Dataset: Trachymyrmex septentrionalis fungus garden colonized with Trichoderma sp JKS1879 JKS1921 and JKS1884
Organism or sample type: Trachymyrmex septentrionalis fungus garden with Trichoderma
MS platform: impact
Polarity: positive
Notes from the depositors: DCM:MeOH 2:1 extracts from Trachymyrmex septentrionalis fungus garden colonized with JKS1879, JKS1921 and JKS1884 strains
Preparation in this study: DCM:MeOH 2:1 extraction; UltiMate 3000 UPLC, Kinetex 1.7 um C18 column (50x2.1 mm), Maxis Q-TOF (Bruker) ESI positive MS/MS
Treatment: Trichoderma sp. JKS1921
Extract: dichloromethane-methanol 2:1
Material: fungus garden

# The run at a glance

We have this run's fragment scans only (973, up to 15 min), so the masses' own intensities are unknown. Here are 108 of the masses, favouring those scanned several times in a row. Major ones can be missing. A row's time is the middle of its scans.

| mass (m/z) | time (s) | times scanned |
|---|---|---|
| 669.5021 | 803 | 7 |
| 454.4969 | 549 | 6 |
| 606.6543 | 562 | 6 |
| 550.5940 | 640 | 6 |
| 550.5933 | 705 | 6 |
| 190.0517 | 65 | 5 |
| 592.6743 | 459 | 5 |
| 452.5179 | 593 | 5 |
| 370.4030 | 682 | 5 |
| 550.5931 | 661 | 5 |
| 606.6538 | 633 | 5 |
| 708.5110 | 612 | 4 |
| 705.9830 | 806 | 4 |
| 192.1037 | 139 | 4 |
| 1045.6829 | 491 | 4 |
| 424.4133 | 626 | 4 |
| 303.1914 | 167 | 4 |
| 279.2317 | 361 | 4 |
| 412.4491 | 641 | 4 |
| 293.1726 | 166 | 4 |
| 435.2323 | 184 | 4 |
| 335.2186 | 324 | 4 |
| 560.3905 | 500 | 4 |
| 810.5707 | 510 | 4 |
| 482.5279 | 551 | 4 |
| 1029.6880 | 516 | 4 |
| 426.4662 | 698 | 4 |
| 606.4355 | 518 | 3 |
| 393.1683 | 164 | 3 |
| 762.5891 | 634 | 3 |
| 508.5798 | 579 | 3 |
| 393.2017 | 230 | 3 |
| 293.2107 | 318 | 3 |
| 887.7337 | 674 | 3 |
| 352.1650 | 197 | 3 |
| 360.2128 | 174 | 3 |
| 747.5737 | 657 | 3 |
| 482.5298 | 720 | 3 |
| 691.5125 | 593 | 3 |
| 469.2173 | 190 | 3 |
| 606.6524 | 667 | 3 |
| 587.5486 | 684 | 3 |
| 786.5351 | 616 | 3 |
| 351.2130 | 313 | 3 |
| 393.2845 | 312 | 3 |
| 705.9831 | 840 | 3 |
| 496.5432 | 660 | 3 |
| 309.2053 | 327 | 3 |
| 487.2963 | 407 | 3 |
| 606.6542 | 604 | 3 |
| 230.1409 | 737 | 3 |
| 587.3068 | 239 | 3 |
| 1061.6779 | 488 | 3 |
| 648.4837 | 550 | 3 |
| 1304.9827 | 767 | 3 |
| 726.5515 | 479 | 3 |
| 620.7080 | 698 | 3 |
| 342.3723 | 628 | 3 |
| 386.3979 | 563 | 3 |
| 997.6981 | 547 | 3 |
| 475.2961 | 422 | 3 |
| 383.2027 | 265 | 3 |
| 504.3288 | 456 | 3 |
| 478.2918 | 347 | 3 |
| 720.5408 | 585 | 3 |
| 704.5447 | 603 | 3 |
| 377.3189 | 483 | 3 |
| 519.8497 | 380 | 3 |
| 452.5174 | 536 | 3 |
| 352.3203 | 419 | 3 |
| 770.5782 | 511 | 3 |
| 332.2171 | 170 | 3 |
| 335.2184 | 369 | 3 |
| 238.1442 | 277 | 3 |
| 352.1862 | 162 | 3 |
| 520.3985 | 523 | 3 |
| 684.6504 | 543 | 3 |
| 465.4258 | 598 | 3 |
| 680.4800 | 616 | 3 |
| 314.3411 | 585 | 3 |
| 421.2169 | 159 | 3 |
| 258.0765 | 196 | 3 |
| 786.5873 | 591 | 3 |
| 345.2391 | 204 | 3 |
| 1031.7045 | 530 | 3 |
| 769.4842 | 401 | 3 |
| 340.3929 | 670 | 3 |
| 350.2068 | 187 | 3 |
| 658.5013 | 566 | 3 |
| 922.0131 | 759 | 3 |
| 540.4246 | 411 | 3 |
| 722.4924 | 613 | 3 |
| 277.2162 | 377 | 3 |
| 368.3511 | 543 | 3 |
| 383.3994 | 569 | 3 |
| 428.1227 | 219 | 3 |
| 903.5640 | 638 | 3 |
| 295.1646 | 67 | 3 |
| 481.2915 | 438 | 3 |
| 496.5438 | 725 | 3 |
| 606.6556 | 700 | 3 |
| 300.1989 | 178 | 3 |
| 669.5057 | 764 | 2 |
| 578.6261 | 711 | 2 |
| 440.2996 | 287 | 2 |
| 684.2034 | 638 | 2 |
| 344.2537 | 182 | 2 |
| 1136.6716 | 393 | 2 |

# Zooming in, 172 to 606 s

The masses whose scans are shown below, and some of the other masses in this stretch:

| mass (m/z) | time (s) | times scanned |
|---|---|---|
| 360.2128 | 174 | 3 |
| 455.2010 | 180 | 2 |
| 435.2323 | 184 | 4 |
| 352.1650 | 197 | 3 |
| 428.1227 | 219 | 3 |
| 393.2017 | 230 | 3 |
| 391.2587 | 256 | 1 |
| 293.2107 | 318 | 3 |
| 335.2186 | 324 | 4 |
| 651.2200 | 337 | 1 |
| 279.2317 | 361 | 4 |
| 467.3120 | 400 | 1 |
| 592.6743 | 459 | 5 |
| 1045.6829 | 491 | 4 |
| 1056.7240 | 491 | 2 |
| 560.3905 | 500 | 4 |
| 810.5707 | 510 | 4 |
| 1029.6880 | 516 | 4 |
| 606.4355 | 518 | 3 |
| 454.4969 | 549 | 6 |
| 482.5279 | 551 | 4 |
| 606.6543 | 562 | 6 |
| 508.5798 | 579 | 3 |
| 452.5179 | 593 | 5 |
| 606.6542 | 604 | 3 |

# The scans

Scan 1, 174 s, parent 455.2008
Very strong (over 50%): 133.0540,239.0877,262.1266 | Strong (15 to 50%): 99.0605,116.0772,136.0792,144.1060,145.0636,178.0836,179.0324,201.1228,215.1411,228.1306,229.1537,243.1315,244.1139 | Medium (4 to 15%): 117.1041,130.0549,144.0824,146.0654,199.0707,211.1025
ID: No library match. Formula: undetermined. By mass alone: 144.0824 C10H10N+, 117.1041 C5H13N2O+.

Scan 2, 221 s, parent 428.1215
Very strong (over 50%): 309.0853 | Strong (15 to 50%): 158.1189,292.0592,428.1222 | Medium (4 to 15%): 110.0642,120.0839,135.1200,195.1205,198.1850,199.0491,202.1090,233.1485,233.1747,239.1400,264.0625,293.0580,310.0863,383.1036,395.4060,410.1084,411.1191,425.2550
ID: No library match. Tentative formulas, best first: C17H23N3O8P+ 0.48.

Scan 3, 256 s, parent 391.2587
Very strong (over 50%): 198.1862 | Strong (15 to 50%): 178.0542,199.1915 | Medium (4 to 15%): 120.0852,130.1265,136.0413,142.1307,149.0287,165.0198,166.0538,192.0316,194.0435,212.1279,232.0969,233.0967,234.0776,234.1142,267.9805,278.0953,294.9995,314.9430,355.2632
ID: Ion C22H35N2O4+, likely [M+H]+ of C22H34N2O4; structure open. (p = 0.78).
Assigned peaks: 234.1142 = C13H16NO3+; 234.0776 = C12H12NO4+; 232.0969 = C13H14NO3+; 212.1279 = C11H18NO3+; 198.1862 = C12H24NO+; 192.0316 = C9H6NO4+; 166.0538 = C11H6N2+•; 165.0198 = C8H5O4+; 136.0413 = C7H6NO2+
Chance of each structure for C22H34N2O4 [M+H]+: Holrhizin H, CCCCCCCC(=O)NC(C(=O)NC(Cc1ccccc1)C(=O)O)C(C)C: 29%; CCCC(CCC)C(=O)NC(C(=O)NC(Cc1ccccc1)C(=O)O)C(C)C: 7%; other: 64%

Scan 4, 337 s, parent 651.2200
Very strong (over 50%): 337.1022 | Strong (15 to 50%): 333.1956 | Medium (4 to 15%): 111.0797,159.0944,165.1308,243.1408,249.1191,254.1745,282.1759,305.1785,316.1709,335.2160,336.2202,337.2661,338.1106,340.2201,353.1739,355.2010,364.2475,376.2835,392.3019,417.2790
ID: The ion is C36H36NaO10+. This scan alone may not settle the call. (p = 0.96).
Assigned peaks: 353.1739 = C20H26NaO4+; 305.1785 = C18H25O4+; 243.1408 = C16H19O2+; 111.0797 = C5H12NaO+

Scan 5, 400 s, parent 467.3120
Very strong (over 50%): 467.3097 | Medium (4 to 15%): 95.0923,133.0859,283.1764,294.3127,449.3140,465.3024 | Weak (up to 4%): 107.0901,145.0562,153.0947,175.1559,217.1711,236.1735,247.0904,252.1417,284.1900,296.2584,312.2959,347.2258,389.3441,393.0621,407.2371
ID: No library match. Formula: undetermined.

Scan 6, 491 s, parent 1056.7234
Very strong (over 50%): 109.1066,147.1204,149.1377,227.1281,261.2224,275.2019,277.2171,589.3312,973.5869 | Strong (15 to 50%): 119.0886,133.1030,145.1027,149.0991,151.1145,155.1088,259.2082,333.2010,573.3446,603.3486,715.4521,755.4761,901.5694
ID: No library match. Formula: undetermined. By mass alone: 155.1088 C9H15O2+, 145.1027 C11H13+, 133.1030 C10H13+.

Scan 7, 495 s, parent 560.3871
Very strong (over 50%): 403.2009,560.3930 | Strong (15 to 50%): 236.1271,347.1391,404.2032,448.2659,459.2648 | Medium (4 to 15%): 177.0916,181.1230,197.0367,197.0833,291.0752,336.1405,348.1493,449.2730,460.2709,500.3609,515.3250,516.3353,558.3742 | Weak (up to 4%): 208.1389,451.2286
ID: Tentative composition C31H55NNaO6+. This scan alone may not settle the call.

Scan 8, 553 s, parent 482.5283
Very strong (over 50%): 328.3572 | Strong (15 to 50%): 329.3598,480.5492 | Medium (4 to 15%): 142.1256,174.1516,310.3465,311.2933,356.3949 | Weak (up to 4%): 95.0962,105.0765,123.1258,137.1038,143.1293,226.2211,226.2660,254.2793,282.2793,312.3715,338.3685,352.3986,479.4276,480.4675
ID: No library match. Tentative formulas, best first: C32H68NO+ 0.18.

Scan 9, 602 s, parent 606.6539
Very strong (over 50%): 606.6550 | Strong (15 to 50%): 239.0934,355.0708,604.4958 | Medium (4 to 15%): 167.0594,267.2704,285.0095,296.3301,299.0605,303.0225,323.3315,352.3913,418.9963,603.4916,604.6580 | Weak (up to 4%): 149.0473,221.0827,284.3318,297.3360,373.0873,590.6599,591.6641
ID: Likely siloxane background ion. (p = 0.95)

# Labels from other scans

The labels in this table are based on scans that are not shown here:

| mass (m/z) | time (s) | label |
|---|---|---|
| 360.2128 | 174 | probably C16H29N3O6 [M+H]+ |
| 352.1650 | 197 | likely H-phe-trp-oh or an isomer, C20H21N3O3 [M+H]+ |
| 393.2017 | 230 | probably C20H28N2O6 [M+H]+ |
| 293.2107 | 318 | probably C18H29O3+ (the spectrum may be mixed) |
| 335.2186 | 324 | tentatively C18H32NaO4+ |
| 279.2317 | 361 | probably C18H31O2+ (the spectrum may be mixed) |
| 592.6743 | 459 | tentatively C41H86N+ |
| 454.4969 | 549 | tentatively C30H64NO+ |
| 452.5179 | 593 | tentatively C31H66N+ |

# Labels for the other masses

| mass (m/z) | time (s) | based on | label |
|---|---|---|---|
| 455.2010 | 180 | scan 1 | no label |
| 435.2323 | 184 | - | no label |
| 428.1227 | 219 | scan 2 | no label |
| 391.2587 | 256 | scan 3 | probably C22H34N2O4 [M+H]+ |
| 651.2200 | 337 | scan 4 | probably C36H36NaO10+ |
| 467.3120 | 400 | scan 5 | no label |
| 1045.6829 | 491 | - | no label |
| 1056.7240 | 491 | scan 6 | no label |
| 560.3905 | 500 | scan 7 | tentatively C31H55NNaO6+ |
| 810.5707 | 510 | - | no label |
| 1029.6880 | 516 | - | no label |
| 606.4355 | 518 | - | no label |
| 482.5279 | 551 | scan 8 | no label |
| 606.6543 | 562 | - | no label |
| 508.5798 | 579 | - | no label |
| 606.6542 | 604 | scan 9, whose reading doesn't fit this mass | no label |